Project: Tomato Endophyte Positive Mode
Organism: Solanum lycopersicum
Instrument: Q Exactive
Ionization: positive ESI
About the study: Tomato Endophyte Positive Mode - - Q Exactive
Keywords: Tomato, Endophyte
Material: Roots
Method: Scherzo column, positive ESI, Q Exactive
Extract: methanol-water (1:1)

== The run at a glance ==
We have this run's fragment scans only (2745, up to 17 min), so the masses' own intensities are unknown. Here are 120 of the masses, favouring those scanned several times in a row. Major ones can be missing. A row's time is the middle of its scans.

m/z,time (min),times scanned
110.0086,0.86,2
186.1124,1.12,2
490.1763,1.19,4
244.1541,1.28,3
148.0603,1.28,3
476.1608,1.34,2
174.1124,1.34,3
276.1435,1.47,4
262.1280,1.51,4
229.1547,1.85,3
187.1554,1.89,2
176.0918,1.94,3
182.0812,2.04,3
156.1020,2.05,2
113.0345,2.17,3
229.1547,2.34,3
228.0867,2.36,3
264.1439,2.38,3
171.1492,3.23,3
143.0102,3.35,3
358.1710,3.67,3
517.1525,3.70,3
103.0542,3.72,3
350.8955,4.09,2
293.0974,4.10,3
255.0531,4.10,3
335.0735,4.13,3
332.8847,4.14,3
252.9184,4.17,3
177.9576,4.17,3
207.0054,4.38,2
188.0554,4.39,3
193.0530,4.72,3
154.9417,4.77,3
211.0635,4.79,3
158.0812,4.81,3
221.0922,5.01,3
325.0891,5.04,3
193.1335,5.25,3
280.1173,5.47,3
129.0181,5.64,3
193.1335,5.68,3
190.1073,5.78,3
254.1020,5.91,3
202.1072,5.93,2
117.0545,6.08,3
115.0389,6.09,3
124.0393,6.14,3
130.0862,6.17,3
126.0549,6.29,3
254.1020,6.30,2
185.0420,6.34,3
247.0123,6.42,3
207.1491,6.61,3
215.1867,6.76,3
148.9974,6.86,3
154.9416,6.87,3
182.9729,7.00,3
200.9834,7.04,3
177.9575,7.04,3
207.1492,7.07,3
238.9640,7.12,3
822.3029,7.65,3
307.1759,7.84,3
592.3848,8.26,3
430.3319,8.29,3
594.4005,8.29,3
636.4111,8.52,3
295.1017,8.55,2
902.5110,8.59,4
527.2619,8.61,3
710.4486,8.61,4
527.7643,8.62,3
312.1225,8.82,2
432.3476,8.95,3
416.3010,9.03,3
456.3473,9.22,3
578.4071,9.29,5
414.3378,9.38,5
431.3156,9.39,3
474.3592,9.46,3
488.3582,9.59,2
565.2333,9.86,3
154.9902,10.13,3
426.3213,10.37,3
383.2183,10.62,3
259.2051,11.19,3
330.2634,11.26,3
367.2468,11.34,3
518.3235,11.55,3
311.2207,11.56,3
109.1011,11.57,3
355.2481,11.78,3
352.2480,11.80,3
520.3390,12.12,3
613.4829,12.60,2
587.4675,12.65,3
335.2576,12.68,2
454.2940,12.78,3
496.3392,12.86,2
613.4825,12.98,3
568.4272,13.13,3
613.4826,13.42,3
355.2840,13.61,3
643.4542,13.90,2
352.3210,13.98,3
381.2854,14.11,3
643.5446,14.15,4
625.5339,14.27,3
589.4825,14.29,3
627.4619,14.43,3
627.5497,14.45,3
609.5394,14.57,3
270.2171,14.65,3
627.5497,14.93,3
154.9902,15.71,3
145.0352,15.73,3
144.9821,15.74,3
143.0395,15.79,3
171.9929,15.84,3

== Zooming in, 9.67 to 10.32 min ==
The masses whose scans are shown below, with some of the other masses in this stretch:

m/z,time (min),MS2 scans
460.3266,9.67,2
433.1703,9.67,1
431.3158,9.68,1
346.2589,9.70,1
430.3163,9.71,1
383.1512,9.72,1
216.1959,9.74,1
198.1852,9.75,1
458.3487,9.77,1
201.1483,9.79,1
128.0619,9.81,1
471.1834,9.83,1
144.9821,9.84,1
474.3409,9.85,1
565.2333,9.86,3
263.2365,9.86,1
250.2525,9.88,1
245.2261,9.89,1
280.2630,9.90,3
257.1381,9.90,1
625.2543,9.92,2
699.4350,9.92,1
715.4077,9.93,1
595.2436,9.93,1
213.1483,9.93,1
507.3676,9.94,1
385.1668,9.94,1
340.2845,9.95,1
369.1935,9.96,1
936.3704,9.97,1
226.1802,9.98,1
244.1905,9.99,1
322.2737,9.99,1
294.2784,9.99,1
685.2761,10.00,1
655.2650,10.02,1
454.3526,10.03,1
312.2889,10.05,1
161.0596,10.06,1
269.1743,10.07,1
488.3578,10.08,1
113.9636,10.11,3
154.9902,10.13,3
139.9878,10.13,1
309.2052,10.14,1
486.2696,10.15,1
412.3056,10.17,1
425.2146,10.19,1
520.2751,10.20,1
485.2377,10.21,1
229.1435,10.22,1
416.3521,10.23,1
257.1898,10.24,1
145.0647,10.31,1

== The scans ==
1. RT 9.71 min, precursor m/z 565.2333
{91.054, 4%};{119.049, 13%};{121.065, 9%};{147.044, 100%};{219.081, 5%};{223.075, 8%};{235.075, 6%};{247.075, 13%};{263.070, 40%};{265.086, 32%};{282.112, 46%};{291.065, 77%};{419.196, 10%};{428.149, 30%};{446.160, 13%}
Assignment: Tentatively O=C(C=Cc1ccc2c(c1)C(C(=O)NCCc1ccc(O)cc1)C(c1ccc(O)cc1)O2)NCCc1ccc(O)cc1 (C34H32N2O6, [M+H]+). Confidence 0.63. Class: 2-arylbenzofuran flavonoids.
Annotated peaks: 91.054 C7H7+; 119.049 C8H7O+; 121.065 C8H9O+; 147.044 C9H7O2+; 219.081 C16H11O+; 223.075 C15H11O2+; 235.075 C16H11O2+; 247.075 C17H11O2+; 263.070 C17H11O3+; 265.086 C17H13O3+; 282.112 C17H16NO3+; 291.065 C18H11O4+; 419.196 C25H27N2O4+; 428.149 C26H22NO5+; 446.160 C26H24NO6+
Candidates for C34H32N2O6 [M+H]+, with the chance of each: O=C(C=Cc1ccc2c(c1)C(C(=O)NCCc1ccc(O)cc1)C(c1ccc(O)cc1)O2)NCCc1ccc(O)cc1 0.63; not listed 0.37

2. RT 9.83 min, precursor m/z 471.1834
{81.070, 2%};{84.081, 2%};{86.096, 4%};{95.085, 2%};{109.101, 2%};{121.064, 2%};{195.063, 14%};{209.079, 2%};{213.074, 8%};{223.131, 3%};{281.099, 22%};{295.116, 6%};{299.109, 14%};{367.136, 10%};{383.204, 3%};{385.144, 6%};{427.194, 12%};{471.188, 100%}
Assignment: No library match. No formula scored well. Neutral losses: CO2 to 427.194. Small ions: 109.101 C8H13+, 95.085 C7H11+, 86.096 C5H12N+, 84.081 C5H10N+, 81.070 C6H9+. Commonly read as 86.096 (leucine or isoleucine immonium), though other structures fit.

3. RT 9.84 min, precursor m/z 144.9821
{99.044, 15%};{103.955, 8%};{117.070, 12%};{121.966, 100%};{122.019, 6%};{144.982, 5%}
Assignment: Likely inorganic or metal-containing ion. A better scan would help confirm this. Confidence 0.78.

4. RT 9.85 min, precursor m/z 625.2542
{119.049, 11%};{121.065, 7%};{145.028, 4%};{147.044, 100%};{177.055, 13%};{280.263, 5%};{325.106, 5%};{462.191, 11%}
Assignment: Likely Grossamide or its isomer, COc1cc(C2Oc3c(OC)cc(C=CC(=O)NCCc4ccc(O)cc4)cc3C2C(=O)NCCc2ccc(O)cc2)ccc1O or a close isomer (C36H36N2O8, [M+H]+). A better scan would help confirm this. Confidence 0.79.
Annotated peaks: 119.049 C8H7O+; 121.065 C8H9O+; 145.028 C9H5O2+; 147.044 C9H7O2+; 177.055 C10H9O3+; 325.106 C19H17O5+; 462.191 C27H28NO6+
Candidates for C36H36N2O8 [M+H]+, with the chance of each: Grossamide or its isomer, COc1cc(C2Oc3c(OC)cc(C=CC(=O)NCCc4ccc(O)cc4)cc3C2C(=O)NCCc2ccc(O)cc2)ccc1O 0.44; COc1cc(C=C(C(=O)NCCc2ccc(O)cc2)C(=Cc2ccc(O)c(OC)c2)C(=O)NCCc2ccc(O)cc2)ccc1O 0.03; not listed 0.53

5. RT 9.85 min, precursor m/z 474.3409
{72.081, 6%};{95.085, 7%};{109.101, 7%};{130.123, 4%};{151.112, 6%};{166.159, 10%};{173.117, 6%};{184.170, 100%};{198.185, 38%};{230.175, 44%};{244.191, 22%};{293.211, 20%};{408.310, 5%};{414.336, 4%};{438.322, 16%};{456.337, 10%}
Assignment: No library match. Tentative formulas, best first: C25H48NO7+ 0.38. Neutral losses: 2 H2O to 438.322. Small ions: 173.117 C9H17O3+, 166.159 C11H20N+, 109.101 C8H13+, 95.085 C7H11+, 72.081 C4H10N+.

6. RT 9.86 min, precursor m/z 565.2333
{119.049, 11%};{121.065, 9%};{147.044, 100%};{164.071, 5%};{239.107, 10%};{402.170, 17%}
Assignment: Tentatively O=C(C=Cc1ccc2c(c1)C(C(=O)NCCc1ccc(O)cc1)C(c1ccc(O)cc1)O2)NCCc1ccc(O)cc1 (C34H32N2O6, [M+H]+). A better scan would help confirm this. Confidence 0.55.
Annotated peaks: 119.049 C8H7O+; 121.065 C8H9O+; 147.044 C9H7O2+; 164.071 C9H10NO2+; 239.107 C16H15O2+; 402.170 C25H24NO4+
Candidates for C34H32N2O6 [M+H]+, with the chance of each: O=C(C=Cc1ccc2c(c1)C(C(=O)NCCc1ccc(O)cc1)C(c1ccc(O)cc1)O2)NCCc1ccc(O)cc1 0.55; not listed 0.45

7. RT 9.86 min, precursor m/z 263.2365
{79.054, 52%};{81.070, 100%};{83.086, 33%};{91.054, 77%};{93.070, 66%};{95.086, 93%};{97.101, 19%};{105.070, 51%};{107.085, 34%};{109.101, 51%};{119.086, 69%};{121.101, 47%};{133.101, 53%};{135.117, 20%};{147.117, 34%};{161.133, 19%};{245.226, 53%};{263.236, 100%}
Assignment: Ion formula C18H31O+; adduct and structure open. Confidence 1.00. Class: Fatty Acyls.
Annotated peaks: 79.054 C6H7+; 81.070 C6H9+; 83.086 C6H11+; 91.054 C7H7+; 93.070 C7H9+; 95.086 C7H11+; 97.101 C7H13+; 105.070 C8H9+; 107.085 C8H11+; 109.101 C8H13+; 119.086 C9H11+; 121.101 C9H13+; 133.101 C10H13+; 135.117 C10H15+; 147.117 C11H15+; 161.133 C12H17+; 245.226 C18H29+ (loss of H2O); 263.236 C18H31O+ precursor

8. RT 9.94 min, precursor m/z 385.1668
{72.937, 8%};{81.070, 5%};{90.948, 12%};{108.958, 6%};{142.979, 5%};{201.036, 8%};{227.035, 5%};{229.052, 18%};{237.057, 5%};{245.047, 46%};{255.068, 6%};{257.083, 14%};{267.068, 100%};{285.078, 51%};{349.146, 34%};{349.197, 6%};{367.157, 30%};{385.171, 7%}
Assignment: Reads as iron adduct ion (FeC18H33O5+). Confidence 0.80.

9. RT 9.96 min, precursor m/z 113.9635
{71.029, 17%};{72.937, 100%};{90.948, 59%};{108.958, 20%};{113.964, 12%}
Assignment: Reads as iron adduct ion (FeC2H4NO+). Confidence 0.97.

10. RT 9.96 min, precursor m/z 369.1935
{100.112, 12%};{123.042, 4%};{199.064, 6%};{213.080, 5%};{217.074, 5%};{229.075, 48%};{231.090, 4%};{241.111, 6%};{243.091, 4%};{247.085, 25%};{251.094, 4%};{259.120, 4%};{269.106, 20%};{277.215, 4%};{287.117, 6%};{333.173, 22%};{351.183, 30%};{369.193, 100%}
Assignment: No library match. Tentative formulas, best first: C18H30N2O4P+ 0.23; C19H30ClN2O3+ 0.12. Neutral losses: H2O to 351.183, 2 H2O to 333.173. Small ions: 100.112 C6H14N+.

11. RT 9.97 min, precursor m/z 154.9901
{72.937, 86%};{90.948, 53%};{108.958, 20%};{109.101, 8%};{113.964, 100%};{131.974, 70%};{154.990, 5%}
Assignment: Likely inorganic or metal-containing ion. Confidence 0.80.

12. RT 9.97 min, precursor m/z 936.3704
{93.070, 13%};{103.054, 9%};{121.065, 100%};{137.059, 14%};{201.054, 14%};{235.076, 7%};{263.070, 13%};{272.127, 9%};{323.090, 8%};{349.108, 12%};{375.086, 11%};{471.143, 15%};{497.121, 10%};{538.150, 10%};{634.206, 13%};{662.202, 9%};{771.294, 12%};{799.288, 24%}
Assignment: [M+H]+ of C54H53N3O12; a weak lead is COc1cc(C=C(Oc2cc3c(cc2OC)C=C(C(=O)NCCc2ccc(O)cc2)C(C(=O)NCCc2ccc(O)cc2)C3c2ccc(O)c(OC)c2)C(=O)NCCc2ccc(O)cc2)ccc1O or something close to it. Confidence 0.50.
Annotated peaks: 93.070 C7H9+; 103.054 C8H7+; 121.065 C8H9O+; 137.059 C8H9O2+; 201.054 C12H9O3+; 235.076 C16H11O2+; 263.070 C17H11O3+; 272.127 C16H18NO3+; 375.086 C22H15O6+; 471.143 C28H23O7+; 538.150 C31H24NO8+; 662.202 C38H32NO10+
Candidates for C54H53N3O12 [M+H]+, with the chance of each: COc1cc(C=C(Oc2cc3c(cc2OC)C=C(C(=O)NCCc2ccc(O)cc2)C(C(=O)NCCc2ccc(O)cc2)C3c2ccc(O)c(OC)c2)C(=O)NCCc2ccc(O)cc2)ccc1O 0.25; not listed 0.75

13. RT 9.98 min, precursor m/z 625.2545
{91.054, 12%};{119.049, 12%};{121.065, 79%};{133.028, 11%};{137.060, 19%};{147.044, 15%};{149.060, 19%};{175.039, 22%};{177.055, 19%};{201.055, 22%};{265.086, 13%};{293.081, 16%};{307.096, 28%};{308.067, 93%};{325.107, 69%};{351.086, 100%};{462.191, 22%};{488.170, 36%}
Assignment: Likely Grossamide or its isomer, COc1cc(C2Oc3c(OC)cc(C=CC(=O)NCCc4ccc(O)cc4)cc3C2C(=O)NCCc2ccc(O)cc2)ccc1O or a close isomer (C36H36N2O8, [M+H]+). Confidence 0.83.
Annotated peaks: 91.054 C7H7+; 119.049 C8H7O+; 121.065 C8H9O+; 133.028 C8H5O2+; 137.060 C8H9O2+; 147.044 C9H7O2+; 149.060 C9H9O2+; 175.039 C10H7O3+; 177.055 C10H9O3+; 201.055 C12H9O3+; 265.086 C17H13O3+; 293.081 C18H13O4+; 307.096 C19H15O4+; 308.067 C18H12O5+•; 325.107 C19H17O5+; 351.086 C20H15O6+; 462.191 C27H28NO6+; 488.170 C28H26NO7+
Candidates for C36H36N2O8 [M+H]+, with the chance of each: Grossamide or its isomer, COc1cc(C2Oc3c(OC)cc(C=CC(=O)NCCc4ccc(O)cc4)cc3C2C(=O)NCCc2ccc(O)cc2)ccc1O 0.35; COc1cc(C=C(C(=O)NCCc2ccc(O)cc2)C(=Cc2ccc(O)c(OC)c2)C(=O)NCCc2ccc(O)cc2)ccc1O 0.05; COc1cc(O)cc(C2Oc3c(OC)cc(C=CC(=O)NCCc4ccc(O)cc4)cc3C2C(=O)NCCc2ccc(O)cc2)c1 0.03; not listed 0.57

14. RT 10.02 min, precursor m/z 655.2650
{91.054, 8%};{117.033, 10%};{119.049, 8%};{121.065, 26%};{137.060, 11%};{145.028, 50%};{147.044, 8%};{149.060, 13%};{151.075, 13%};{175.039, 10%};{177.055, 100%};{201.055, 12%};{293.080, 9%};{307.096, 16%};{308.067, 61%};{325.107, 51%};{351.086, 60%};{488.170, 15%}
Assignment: C37H39N2O9+; most likely C37H38N2O9 as [M+H]+. No structure assigned. Confidence 0.99.
Annotated peaks: 91.054 C7H7+; 117.033 C8H5O+; 119.049 C8H7O+; 121.065 C8H9O+; 137.060 C8H9O2+; 145.028 C9H5O2+; 147.044 C9H7O2+; 149.060 C9H9O2+; 151.075 C9H11O2+; 175.039 C10H7O3+; 177.055 C10H9O3+; 201.055 C12H9O3+; 293.080 C18H13O4+; 307.096 C19H15O4+; 308.067 C18H12O5+•; 325.107 C19H17O5+; 351.086 C20H15O6+; 488.170 C28H26NO7+
Candidates for C37H38N2O9 [M+H]+, with the chance of each: COc1cc(C=C(Oc2ccc(C=CC(=O)NCCc3ccc(O)c(OC)c3)cc2OC)C(=O)NCCc2ccc(O)cc2)ccc1O (in silico) 0.15; not listed 0.85

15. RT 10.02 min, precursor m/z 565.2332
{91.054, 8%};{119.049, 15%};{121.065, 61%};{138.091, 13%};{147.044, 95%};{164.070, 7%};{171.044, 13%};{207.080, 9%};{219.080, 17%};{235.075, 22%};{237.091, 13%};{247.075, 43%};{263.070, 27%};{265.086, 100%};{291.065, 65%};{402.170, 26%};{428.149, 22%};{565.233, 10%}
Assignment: Tentatively O=C(C=Cc1ccc2c(c1)C(C(=O)NCCc1ccc(O)cc1)C(c1ccc(O)cc1)O2)NCCc1ccc(O)cc1 (C34H32N2O6, [M+H]+). Confidence 0.69.
Annotated peaks: 91.054 C7H7+; 119.049 C8H7O+; 121.065 C8H9O+; 138.091 C8H12NO+; 147.044 C9H7O2+; 164.070 C9H10NO2+; 171.044 C11H7O2+; 207.080 C15H11O+; 219.080 C16H11O+; 235.075 C16H11O2+; 237.091 C16H13O2+; 247.075 C17H11O2+; 263.070 C17H11O3+; 265.086 C17H13O3+; 291.065 C18H11O4+; 402.170 C25H24NO4+; 428.149 C26H22NO5+; 565.233 C34H33N2O6+ precursor
Candidates for C34H32N2O6 [M+H]+, with the chance of each: O=C(C=Cc1ccc2c(c1)C(C(=O)NCCc1ccc(O)cc1)C(c1ccc(O)cc1)O2)NCCc1ccc(O)cc1 0.69; not listed 0.31

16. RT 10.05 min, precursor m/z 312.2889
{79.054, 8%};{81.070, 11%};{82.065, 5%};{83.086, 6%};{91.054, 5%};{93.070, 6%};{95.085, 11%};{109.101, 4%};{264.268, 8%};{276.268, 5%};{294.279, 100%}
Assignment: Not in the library, but it fragments like SPB 17:1;O2 offset by +26.0157 = +C2H2. Ion C19H38NO2+, neutral C19H37NO2. Most simply C2H2 more (two carbons and a double bond), position undetermined. Treat the relationship as a lead only.
Annotated peaks: 79.054 C6H7+; 81.070 C6H9+; 82.065 C5H8N+; 83.086 C6H11+; 91.054 C7H7+; 93.070 C7H9+; 95.085 C7H11+; 109.101 C8H13+; 264.268 C18H34N+ (loss of CH4O2); 276.268 C19H34N+ (loss of 2 H2O); 294.279 C19H36NO+ (loss of H2O)

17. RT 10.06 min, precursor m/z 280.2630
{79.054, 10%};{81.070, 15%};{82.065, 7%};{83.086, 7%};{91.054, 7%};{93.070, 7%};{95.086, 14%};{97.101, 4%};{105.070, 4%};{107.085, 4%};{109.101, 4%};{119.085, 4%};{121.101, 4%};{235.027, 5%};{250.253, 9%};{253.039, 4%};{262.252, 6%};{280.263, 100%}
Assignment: A weak lead: SPB 18:2;O2, C18H35NO2, [M+H-H2O]+. Confidence 0.61.
Annotated peaks: 79.054 C6H7+; 81.070 C6H9+; 82.065 C5H8N+; 83.086 C6H11+; 91.054 C7H7+; 93.070 C7H9+; 95.086 C7H11+; 97.101 C7H13+; 105.070 C8H9+; 107.085 C8H11+; 109.101 C8H13+; 119.085 C9H11+; 121.101 C9H13+; 250.253 C17H32N+ (loss of CH2O); 262.252 C18H32N+ (loss of H2O); 280.263 C18H34NO+ precursor

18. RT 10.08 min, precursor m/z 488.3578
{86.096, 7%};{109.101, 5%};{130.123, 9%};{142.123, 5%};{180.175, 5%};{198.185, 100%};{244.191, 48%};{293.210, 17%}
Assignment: Tentative composition C26H50NO7+. Confidence 0.55.
Annotated peaks: 86.096 C5H12N+; 109.101 C8H13+; 130.123 C7H16NO+; 142.123 C8H16NO+; 180.175 C12H22N+; 198.185 C12H24NO+; 244.191 C13H26NO3+

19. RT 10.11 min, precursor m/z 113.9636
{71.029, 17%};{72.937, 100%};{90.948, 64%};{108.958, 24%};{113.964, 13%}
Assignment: Reads as iron adduct ion (FeC2H4NO+). Confidence 0.97.

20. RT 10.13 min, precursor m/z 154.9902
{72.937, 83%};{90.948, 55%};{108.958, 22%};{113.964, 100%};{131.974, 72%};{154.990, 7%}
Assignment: Likely inorganic or metal-containing ion. Confidence 0.80.

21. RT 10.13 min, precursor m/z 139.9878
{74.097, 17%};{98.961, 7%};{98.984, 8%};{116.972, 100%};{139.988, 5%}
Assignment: Likely inorganic or metal-containing ion. Confidence 0.80.

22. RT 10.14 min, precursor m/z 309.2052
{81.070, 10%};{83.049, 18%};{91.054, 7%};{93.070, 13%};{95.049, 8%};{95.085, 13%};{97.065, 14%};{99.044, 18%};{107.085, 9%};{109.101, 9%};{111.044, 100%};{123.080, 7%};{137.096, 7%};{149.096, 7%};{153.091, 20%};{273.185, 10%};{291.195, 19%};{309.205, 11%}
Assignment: A weak lead: FA 18:4;O2, C18H28O4, [M+H]+. Confidence 0.56.
Annotated peaks: 81.070 C6H9+; 83.049 C5H7O+; 91.054 C7H7+; 93.070 C7H9+; 95.049 C6H7O+; 95.085 C7H11+; 97.065 C6H9O+; 99.044 C5H7O2+; 107.085 C8H11+; 109.101 C8H13+; 111.044 C6H7O2+; 123.080 C8H11O+; 137.096 C9H13O+; 149.096 C10H13O+; 153.091 C9H13O2+; 273.185 C18H25O2+ (loss of 2 H2O); 291.195 C18H27O3+ (loss of H2O); 309.205 C18H29O4+ precursor

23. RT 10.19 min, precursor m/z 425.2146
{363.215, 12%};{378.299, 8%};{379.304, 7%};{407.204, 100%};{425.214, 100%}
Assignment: C20H34NaO8+; most likely C20H34O8 as [M+Na]+. No structure assigned. Confidence 0.84.
Annotated peaks: 363.215 C19H32NaO5+ (loss of CH2O3); 407.204 C20H32NaO7+ (loss of H2O); 425.214 C20H34NaO8+ precursor

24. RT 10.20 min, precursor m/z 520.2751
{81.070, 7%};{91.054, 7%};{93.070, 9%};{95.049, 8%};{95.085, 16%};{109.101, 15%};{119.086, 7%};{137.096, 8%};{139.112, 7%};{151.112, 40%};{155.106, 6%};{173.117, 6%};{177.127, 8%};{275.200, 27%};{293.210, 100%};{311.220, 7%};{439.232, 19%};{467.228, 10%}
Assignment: C24H42NO11+; most likely C24H38O11 as [M+NH4]+. No structure assigned. Confidence 0.99.
Annotated peaks: 81.070 C6H9+; 91.054 C7H7+; 93.070 C7H9+; 95.049 C6H7O+; 95.085 C7H11+; 109.101 C8H13+; 119.086 C9H11+; 137.096 C9H13O+; 139.112 C9H15O+; 151.112 C10H15O+; 155.106 C9H15O2+; 173.117 C9H17O3+; 177.127 C12H17O+; 275.200 C18H27O2+; 293.210 C18H29O3+; 311.220 C18H31O4+; 439.232 C23H35O8+; 467.228 C24H35O9+ (loss of 2 H2O + NH3)

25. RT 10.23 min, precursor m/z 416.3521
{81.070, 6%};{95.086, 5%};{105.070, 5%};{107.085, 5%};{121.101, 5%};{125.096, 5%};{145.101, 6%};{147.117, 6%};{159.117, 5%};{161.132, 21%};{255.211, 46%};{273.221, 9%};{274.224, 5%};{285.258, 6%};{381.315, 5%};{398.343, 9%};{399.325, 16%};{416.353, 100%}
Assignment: [M+H]+ of C27H45NO2; a weak lead is Jurubidine, CC1CCC2(OC1)OC1CC3C4CCC5CC(N)CCC5(C)C4CCC3(C)C1C2C or something close to it. Confidence 0.51.
Annotated peaks: 81.070 C6H9+; 95.086 C7H11+; 105.070 C8H9+; 107.085 C8H11+; 121.101 C9H13+; 125.096 C8H13O+; 145.101 C11H13+; 147.117 C11H15+; 159.117 C12H15+; 161.132 C12H17+; 255.211 C19H27+; 273.221 C19H29O+; 285.258 C21H33+; 381.315 C27H41O+ (loss of H2O + NH3); 398.343 C27H44NO+ (loss of H2O); 399.325 C27H43O2+ (loss of NH3); 416.353 C27H46NO2+ precursor
Candidates for C27H45NO2 [M+H]+, with the chance of each: Jurubidine, CC1CCC2(OC1)OC1CC3C4CCC5CC(N)CCC5(C)C4CCC3(C)C1C2C 0.26; CC1CCC2(OC1)OC1CC3C4CCC5(N)CCCCC5(C)C4CCC3(C)C1C2C 0.06; Tomatidine, CC1CCC2(NC1)OC1CC3C4CCC5CC(O)CCC5(C)C4CCC3(C)C1C2C 0.04; CC1CCC2(OC1)OC1CC3C4CCC5CCCCC5(C)C4CC(N)C3(C)C1C2C 0.04; not listed 0.60

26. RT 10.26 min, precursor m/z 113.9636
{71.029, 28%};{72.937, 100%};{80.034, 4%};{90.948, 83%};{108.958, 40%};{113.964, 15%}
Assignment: Reads as iron adduct ion (FeC2H4NO+). Confidence 0.97.

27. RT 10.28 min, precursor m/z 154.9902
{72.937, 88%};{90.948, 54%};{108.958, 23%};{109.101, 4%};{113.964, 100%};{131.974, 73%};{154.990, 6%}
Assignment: Likely inorganic or metal-containing ion. Confidence 0.80.

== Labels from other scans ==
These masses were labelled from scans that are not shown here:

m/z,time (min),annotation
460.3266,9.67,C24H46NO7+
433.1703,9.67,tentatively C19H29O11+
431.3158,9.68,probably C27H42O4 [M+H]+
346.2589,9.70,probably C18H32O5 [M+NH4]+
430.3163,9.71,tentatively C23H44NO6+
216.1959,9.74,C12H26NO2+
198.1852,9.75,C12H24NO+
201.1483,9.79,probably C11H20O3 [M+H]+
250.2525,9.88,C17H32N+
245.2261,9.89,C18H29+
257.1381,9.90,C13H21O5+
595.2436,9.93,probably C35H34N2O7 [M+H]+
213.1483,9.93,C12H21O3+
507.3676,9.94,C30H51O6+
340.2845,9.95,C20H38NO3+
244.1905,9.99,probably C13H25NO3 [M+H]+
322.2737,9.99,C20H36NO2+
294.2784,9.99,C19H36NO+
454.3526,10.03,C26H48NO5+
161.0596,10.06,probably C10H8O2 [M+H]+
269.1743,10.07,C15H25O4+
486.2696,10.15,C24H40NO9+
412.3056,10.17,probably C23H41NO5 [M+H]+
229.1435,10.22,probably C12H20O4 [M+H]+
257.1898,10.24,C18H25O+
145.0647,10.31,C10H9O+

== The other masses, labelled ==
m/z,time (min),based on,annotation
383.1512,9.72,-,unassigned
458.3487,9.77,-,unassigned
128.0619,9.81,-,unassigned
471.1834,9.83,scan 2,unassigned
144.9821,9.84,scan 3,probably an inorganic or metal-containing ion
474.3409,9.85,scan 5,unassigned
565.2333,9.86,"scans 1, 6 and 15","tentatively O=C(C=Cc1ccc2c(c1)C(C(=O)NCCc1ccc(O)cc1)C(c1ccc(O)cc1)O2)NCCc1ccc(O)cc1, C34H32N2O6 [M+H]+"
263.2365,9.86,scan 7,C18H31O+
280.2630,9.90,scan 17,"tentatively SPB 18:2;O2, C18H35NO2 [M+H-H2O]+"
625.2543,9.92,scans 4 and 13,"likely Grossamide or its isomer, C36H36N2O8 [M+H]+"
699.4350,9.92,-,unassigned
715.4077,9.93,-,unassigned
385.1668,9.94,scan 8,probably an iron adduct ion
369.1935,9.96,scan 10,unassigned
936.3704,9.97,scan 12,"tentatively COc1cc(C=C(Oc2cc3c(cc2OC)C=C(C(=O)NCCc2ccc(O)cc2)C(C(=O)NCCc2ccc(O)cc2)C3c2ccc(O)c(OC)c2)C(=O)NCCc2ccc(O)cc2)ccc1O or an isomer, C54H53N3O12 [M+H]+"
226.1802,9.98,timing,probably [M+H-H2O]+ of the molecule that gives 244.1905 (C13H25NO3)
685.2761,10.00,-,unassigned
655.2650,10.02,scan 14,probably C37H38N2O9 [M+H]+
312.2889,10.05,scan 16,C19H38NO2+
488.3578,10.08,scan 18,tentatively C26H50NO7+
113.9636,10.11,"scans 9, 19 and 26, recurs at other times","probably an iron adduct ion (perhaps background, or a peak's tail)"
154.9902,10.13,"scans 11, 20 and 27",probably an inorganic or metal-containing ion
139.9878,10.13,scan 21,probably an inorganic or metal-containing ion
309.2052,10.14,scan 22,"tentatively FA 18:4;O2, C18H28O4 [M+H]+"
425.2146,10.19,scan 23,probably C20H34O8 [M+Na]+
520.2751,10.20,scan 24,probably C24H38O11 [M+NH4]+
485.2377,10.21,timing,probably [M+H-H2O]+ of the molecule that gives 520.2751 (C24H38O11)
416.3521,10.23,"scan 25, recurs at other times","tentatively Jurubidine or an isomer, C27H45NO2 [M+H]+ (perhaps background, or a peak's tail)"

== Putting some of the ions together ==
- At 9.99 min, 2 masses probably come from one molecule, C13H25NO3: 244.1905 [M+H]+ and 226.1802 [M+H-H2O]+.
- At 10.20 min, 2 masses probably come from one molecule, C24H38O11: 520.2751 [M+NH4]+ and 485.2377 [M+H-H2O]+.